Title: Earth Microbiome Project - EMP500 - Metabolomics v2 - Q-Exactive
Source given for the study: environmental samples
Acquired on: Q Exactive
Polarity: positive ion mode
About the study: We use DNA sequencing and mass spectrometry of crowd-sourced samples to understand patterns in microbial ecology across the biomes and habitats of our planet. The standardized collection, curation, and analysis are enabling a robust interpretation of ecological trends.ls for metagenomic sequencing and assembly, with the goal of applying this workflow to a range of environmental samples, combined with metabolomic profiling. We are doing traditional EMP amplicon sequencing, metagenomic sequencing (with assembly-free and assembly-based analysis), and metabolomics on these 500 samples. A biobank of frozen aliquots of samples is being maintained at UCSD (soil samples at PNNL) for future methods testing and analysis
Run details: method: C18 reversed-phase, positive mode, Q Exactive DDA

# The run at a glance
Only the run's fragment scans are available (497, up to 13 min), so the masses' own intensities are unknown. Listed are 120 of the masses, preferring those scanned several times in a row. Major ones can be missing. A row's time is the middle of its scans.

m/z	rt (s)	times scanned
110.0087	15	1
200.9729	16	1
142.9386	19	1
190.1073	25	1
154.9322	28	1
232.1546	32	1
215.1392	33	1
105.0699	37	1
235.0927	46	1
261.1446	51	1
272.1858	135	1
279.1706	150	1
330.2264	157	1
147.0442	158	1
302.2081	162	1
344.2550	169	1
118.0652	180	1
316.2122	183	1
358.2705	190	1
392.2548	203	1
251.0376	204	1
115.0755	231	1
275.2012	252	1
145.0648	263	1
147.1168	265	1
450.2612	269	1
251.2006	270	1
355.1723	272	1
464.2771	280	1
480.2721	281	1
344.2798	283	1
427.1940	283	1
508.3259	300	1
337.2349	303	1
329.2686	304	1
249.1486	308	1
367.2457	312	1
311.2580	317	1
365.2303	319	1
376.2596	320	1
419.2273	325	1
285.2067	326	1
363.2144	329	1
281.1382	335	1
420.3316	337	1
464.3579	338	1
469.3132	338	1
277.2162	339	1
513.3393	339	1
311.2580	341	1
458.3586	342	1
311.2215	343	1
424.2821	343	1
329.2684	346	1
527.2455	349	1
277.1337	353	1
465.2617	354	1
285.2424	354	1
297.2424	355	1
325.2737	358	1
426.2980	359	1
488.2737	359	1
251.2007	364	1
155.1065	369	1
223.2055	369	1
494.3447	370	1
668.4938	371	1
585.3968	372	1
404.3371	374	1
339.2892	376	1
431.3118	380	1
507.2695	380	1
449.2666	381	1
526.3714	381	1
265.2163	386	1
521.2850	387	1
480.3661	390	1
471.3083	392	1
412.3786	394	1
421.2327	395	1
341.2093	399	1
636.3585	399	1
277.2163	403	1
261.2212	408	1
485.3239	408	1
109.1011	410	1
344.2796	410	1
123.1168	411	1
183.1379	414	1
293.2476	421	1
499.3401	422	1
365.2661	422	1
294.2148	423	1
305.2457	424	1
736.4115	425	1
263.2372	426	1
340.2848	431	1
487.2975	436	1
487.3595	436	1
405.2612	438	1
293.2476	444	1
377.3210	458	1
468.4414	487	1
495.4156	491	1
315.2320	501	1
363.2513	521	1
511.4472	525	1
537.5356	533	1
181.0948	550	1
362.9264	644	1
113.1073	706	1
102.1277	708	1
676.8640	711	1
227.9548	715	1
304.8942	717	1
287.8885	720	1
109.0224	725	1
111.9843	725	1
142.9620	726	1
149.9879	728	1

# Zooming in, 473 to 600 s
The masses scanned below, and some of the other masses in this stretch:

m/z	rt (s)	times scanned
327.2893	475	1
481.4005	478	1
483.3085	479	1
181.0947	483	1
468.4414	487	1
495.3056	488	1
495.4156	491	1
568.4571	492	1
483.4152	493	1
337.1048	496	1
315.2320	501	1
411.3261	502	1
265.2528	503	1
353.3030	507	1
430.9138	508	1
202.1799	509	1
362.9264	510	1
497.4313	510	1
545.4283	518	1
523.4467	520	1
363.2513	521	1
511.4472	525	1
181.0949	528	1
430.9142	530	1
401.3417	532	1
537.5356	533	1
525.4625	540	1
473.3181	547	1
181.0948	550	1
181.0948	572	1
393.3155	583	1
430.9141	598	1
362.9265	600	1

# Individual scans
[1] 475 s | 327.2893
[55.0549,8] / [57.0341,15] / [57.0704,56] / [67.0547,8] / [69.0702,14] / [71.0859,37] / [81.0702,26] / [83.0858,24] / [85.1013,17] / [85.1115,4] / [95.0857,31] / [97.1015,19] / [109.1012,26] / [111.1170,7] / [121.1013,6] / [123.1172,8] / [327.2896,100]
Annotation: Lipid MG 17:0 (C20H40O4, [M+H-H2O]+); chains and positions are not fixed. Estimated probability 0.94.
Annotated peaks: 55.0549 C4H7+ | 57.0341 C3H5O+ | 57.0704 C4H9+ | 67.0547 C5H7+ | 69.0702 C5H9+ | 71.0859 C5H11+ | 81.0702 C6H9+ | 83.0858 C6H11+ | 85.1013 C6H13+ | 95.0857 C7H11+ | 97.1015 C7H13+ | 109.1012 C8H13+ | 111.1170 C8H15+ | 121.1013 C9H13+ | 123.1172 C9H15+ | 327.2896 C20H39O3+ precursor

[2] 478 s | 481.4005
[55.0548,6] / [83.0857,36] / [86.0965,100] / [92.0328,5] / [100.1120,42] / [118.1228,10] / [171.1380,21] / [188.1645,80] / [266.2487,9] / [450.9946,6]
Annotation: Ion formula probably C28H53N2O4+. Estimated probability 0.73. Class: Carboxylic acids and derivatives.
Annotated peaks: 55.0548 C4H7+ | 83.0857 C6H11+ | 86.0965 C5H12N+ | 100.1120 C6H14N+ | 118.1228 C6H16NO+ | 171.1380 C10H19O2+ | 188.1645 C10H22NO2+ | 266.2487 C17H32NO+

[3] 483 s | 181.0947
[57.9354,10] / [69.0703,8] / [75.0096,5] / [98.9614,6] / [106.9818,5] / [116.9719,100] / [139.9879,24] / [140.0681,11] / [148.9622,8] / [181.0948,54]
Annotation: Ion formula probably C7H14N2NaO2+. Much of the strong signal is not assigned to this ion.

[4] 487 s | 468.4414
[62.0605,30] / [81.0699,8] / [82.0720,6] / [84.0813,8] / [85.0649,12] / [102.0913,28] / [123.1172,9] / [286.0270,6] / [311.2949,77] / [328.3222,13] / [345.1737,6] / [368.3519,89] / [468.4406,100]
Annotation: Likely CCCCCCCCCCCCCCCCCC(=O)OCCN1C(C)(C)CC(O)CC1(C)C or a close isomer (C29H57NO3, [M+H]+). Estimated probability 0.72.
Annotated peaks: 62.0605 C2H8NO+ | 81.0699 C6H9+ | 84.0813 C5H10N+ | 85.0649 C5H9O+ | 102.0913 C5H12NO+ | 123.1172 C9H15+ | 311.2949 C20H39O2+ loss of C9H19NO | 328.3222 C20H42NO2+ loss of C9H16O | 368.3519 C23H46NO2+ loss of C6H12O | 468.4406 C29H58NO3+ precursor

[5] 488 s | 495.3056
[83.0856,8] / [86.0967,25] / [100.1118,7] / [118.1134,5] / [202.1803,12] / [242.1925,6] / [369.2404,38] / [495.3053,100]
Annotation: Fragments with one fitting formula: 100.1118 C6H14N+, 86.0967 C5H12N+, 83.0856 C6H11+.

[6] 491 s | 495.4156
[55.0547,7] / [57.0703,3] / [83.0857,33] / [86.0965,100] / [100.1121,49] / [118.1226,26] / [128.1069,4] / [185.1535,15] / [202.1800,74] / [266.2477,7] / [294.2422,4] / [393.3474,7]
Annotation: Ion formula probably C29H55N2O4+. This ion alone may not settle the call. Estimated probability 0.58.
Annotated peaks: 55.0547 C4H7+ | 83.0857 C6H11+ | 86.0965 C5H12N+ | 100.1121 C6H14N+ | 118.1226 C6H16NO+ | 185.1535 C11H21O2+ | 202.1800 C11H24NO2+ | 266.2477 C17H32NO+ | 393.3474 C24H45N2O2+ loss of C5H10O2

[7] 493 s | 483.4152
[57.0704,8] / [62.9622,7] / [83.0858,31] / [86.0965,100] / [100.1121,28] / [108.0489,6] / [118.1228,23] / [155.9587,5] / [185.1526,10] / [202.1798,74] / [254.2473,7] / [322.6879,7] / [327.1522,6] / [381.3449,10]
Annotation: Likely formula C28H54N2O4 ([M+H]+, ion C28H55N2O4+). Estimated probability 0.98. Class: Carboxylic acids and derivatives.
Annotated peaks: 57.0704 C4H9+ | 83.0858 C6H11+ | 86.0965 C5H12N+ | 100.1121 C6H14N+ | 118.1228 C6H16NO+ | 202.1798 C11H24NO2+ | 254.2473 C16H32NO+

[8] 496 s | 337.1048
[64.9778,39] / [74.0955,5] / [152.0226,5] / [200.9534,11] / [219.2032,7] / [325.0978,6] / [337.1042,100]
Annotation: Ion formula probably C18H18NaO5+. A better scan would help confirm this.

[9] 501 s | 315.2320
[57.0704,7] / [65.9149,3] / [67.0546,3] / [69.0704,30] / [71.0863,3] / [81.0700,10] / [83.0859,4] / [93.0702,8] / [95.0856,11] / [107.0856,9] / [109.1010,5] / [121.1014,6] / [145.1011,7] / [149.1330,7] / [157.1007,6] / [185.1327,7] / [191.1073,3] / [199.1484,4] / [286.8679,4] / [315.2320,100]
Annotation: Ion formula C21H31O2+; adduct and structure open. Estimated probability 1.00.
Annotated peaks: 57.0704 C4H9+ | 67.0546 C5H7+ | 69.0704 C5H9+ | 71.0863 C5H11+ | 81.0700 C6H9+ | 83.0859 C6H11+ | 93.0702 C7H9+ | 95.0856 C7H11+ | 107.0856 C8H11+ | 109.1010 C8H13+ | 121.1014 C9H13+ loss of C12H18O2 | 145.1011 C11H13+ loss of C10H18O2 | 149.1330 C11H17+ loss of C10H14O2 | 157.1007 C12H13+ loss of C9H18O2 | 185.1327 C14H17+ loss of C7H14O2 | 191.1073 C12H15O2+ loss of C9H16 | 199.1484 C15H19+ loss of C6H12O2 | 315.2320 C21H31O2+ precursor

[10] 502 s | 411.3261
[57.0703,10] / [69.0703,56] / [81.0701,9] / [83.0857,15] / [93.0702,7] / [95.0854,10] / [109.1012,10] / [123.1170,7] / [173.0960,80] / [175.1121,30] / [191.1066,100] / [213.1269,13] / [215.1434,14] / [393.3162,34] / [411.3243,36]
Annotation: Ion formula C28H43O2+; adduct and structure open. Estimated probability 1.00. Class: Steroids and steroid derivatives.
Annotated peaks: 57.0703 C4H9+ | 69.0703 C5H9+ | 81.0701 C6H9+ | 83.0857 C6H11+ | 93.0702 C7H9+ | 95.0854 C7H11+ | 109.1012 C8H13+ | 123.1170 C9H15+ | 173.0960 C12H13O+ | 175.1121 C12H15O+ | 191.1066 C12H15O2+ | 213.1269 C15H17O+ loss of C13H26O | 215.1434 C15H19O+ loss of C13H24O | 393.3162 C28H41O+ loss of H2O | 411.3243 C28H43O2+ precursor

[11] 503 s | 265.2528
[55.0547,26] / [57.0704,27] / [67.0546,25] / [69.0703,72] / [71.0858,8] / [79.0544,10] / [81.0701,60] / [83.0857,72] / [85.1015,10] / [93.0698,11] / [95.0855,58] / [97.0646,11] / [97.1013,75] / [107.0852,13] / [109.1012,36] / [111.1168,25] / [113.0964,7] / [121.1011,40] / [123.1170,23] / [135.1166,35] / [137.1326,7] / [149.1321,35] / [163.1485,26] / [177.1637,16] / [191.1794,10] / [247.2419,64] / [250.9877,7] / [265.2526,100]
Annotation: [M+H-H2O]+ of FA 18:1, C18H34O2; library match, given at the level the spectrum supports.
Annotated peaks: 55.0547 C4H7+ | 57.0704 C4H9+ | 67.0546 C5H7+ loss of C13H26O | 69.0703 C5H9+ loss of C13H24O | 71.0858 C5H11+ loss of C13H22O | 79.0544 C6H7+ loss of C12H26O | 81.0701 C6H9+ loss of C12H24O | 83.0857 C6H11+ loss of C12H22O | 85.1015 C6H13+ loss of C12H20O | 93.0698 C7H9+ loss of C11H24O | 95.0855 C7H11+ loss of C11H22O | 97.0646 C6H9O+ loss of C12H24 | 97.1013 C7H13+ loss of C11H20O | 107.0852 C8H11+ loss of C10H22O | 109.1012 C8H13+ loss of C10H20O | 111.1168 C8H15+ loss of C10H18O | 121.1011 C9H13+ loss of C9H20O | 123.1170 C9H15+ loss of C9H18O | 135.1166 C10H15+ loss of C8H18O | 137.1326 C10H17+ loss of C8H16O | 149.1321 C11H17+ loss of C7H16O | 163.1485 C12H19+ loss of C6H14O | 177.1637 C13H21+ loss of C5H12O | 191.1794 C14H23+ loss of C4H10O | 247.2419 C18H31+ loss of H2O | 265.2526 C18H33O+ precursor

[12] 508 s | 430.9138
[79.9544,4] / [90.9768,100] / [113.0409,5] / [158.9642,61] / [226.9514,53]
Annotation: Reads as salt cluster ion. Estimated probability 0.84.

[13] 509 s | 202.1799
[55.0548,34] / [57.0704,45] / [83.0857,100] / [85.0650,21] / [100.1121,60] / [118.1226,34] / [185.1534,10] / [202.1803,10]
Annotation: Likely formula C11H23NO2 ([M+H]+, ion C11H24NO2+). Estimated probability 0.99. Class: Fatty Acyls.
Annotated peaks: 55.0548 C4H7+ loss of C7H17NO2 | 57.0704 C4H9+ loss of C7H15NO2 | 83.0857 C6H11+ loss of C5H13NO2 | 85.0650 C5H9O+ loss of C6H15NO | 100.1121 C6H14N+ loss of C5H10O2 | 118.1226 C6H16NO+ loss of C5H8O | 185.1534 C11H21O2+ loss of NH3 | 202.1803 C11H24NO2+ precursor

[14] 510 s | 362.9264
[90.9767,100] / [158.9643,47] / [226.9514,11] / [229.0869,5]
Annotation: Reads as salt cluster ion. Estimated probability 0.94.

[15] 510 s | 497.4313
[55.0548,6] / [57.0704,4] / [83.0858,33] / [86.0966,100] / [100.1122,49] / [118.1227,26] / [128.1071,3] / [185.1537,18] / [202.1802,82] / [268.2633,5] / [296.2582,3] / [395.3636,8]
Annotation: Ion formula C29H57N2O4+; adduct and structure open. Estimated probability 0.99.
Annotated peaks: 55.0548 C4H7+ | 83.0858 C6H11+ | 86.0966 C5H12N+ | 100.1122 C6H14N+ | 118.1227 C6H16NO+ | 185.1537 C11H21O2+ | 202.1802 C11H24NO2+ | 268.2633 C17H34NO+ | 395.3636 C24H47N2O2+ loss of C5H10O2

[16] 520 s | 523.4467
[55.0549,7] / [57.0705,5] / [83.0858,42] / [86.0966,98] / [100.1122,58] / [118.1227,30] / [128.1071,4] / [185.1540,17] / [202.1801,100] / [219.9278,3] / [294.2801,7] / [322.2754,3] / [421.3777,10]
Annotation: Ion formula probably C31H59N2O4+. Estimated probability 0.60. Class: Carboxylic acids and derivatives.
Annotated peaks: 55.0549 C4H7+ | 57.0705 C4H9+ | 83.0858 C6H11+ | 86.0966 C5H12N+ | 100.1122 C6H14N+ | 118.1227 C6H16NO+ | 185.1540 C11H21O2+ | 202.1801 C11H24NO2+ | 294.2801 C19H36NO+

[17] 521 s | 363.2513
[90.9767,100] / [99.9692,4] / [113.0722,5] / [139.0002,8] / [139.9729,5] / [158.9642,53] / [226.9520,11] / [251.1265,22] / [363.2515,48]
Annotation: Ion formula C20H36NaO4+; adduct and structure open. Much of the strong signal is not assigned to this ion.

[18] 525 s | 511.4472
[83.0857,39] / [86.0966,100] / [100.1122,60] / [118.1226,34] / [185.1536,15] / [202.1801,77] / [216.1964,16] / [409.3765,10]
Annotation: Likely formula C30H58N2O4 ([M+H]+, ion C30H59N2O4+). Estimated probability 0.99.
Annotated peaks: 83.0857 C6H11+ | 86.0966 C5H12N+ | 100.1122 C6H14N+ | 118.1226 C6H16NO+ | 185.1536 C11H21O2+ | 202.1801 C11H24NO2+ | 216.1964 C12H26NO2+

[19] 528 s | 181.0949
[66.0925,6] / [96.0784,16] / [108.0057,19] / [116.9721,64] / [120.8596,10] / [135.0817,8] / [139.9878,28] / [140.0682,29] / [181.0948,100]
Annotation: Ion formula probably C7H14N2NaO2+.

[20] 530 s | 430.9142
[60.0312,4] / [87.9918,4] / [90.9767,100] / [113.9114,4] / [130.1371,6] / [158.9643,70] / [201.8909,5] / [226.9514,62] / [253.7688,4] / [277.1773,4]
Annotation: Reads as salt cluster ion. Estimated probability 0.84.

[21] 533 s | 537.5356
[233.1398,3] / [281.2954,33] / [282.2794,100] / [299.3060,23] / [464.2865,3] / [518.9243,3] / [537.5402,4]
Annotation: Likely N-[2-(hexadecanoylamino)ethyl]hexadecanamide, CCCCCCCCCCCCCCCC(=O)NCCNC(=O)CCCCCCCCCCCCCCC or a close isomer (C34H68N2O2, [M+H]+). Estimated probability 0.72.
Annotated peaks: 281.2954 C18H37N2+ | 282.2794 C18H36NO+ | 299.3060 C18H39N2O+ | 537.5402 C34H69N2O2+ precursor

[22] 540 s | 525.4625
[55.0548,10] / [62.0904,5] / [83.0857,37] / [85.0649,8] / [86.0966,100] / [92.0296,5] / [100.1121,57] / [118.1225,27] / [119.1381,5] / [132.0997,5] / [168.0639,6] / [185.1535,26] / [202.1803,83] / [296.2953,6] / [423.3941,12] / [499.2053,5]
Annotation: Likely formula C31H60N2O4 ([M+H]+, ion C31H61N2O4+). Estimated probability 0.88.
Annotated peaks: 55.0548 C4H7+ | 83.0857 C6H11+ | 85.0649 C5H9O+ | 86.0966 C5H12N+ | 100.1121 C6H14N+ | 118.1225 C6H16NO+ | 185.1535 C11H21O2+ | 202.1803 C11H24NO2+ | 296.2953 C19H38NO+ | 423.3941 C26H51N2O2+ loss of C5H10O2

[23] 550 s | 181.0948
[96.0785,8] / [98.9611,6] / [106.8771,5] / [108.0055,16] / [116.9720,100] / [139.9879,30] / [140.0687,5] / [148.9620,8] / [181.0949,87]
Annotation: Ion formula probably C7H14N2NaO2+. Much of the strong signal is not assigned to this ion.

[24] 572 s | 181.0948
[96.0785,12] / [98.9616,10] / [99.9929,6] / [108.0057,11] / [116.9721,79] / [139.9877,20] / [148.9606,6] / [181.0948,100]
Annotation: Ion formula probably C7H14N2NaO2+.

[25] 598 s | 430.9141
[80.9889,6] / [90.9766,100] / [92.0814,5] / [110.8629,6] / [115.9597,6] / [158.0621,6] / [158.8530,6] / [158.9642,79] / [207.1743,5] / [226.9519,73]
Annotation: Reads as salt cluster ion. Estimated probability 0.84.

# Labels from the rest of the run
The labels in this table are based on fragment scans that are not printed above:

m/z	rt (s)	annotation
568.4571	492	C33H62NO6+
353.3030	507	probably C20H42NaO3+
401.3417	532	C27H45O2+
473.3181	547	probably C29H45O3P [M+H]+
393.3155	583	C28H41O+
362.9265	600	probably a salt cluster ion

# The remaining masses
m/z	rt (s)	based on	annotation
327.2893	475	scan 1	MG 17:0, C20H40O4 [M+H-H2O]+
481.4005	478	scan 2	tentatively C28H53N2O4+
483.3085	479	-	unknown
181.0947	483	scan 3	tentatively C7H14N2NaO2+ (the spectrum may be mixed)
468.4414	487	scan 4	likely CCCCCCCCCCCCCCCCCC(=O)OCCN1C(C)(C)CC(O)CC1(C)C or an isomer, C29H57NO3 [M+H]+, usually a lab contaminant
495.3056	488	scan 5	unknown
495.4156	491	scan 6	tentatively C29H55N2O4+
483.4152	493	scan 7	probably C28H54N2O4 [M+H]+
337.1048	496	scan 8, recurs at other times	tentatively C18H18NaO5+ (perhaps background, or a peak's tail)
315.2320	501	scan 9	C21H31O2+
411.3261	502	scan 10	C28H43O2+
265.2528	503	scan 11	putatively FA 18:1, C18H34O2 [M+H-H2O]+
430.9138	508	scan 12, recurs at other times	probably a salt cluster ion (perhaps background, or a peak's tail)
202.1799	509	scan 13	probably C11H23NO2 [M+H]+
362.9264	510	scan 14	probably a salt cluster ion
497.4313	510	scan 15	C29H57N2O4+
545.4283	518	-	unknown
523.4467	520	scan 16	tentatively C31H59N2O4+
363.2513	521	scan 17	probably C20H36NaO4+ (the spectrum may be mixed)
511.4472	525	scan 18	probably C30H58N2O4 [M+H]+
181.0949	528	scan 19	tentatively C7H14N2NaO2+
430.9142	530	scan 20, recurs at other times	probably a salt cluster ion (perhaps background, or a peak's tail)
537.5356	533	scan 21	likely N-[2-(hexadecanoylamino)ethyl]hexadecanamide or an isomer, C34H68N2O2 [M+H]+, usually a lab contaminant
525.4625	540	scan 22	probably C31H60N2O4 [M+H]+
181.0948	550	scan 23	tentatively C7H14N2NaO2+ (the spectrum may be mixed)
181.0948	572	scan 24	tentatively C7H14N2NaO2+
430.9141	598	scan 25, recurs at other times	probably a salt cluster ion (perhaps background, or a peak's tail)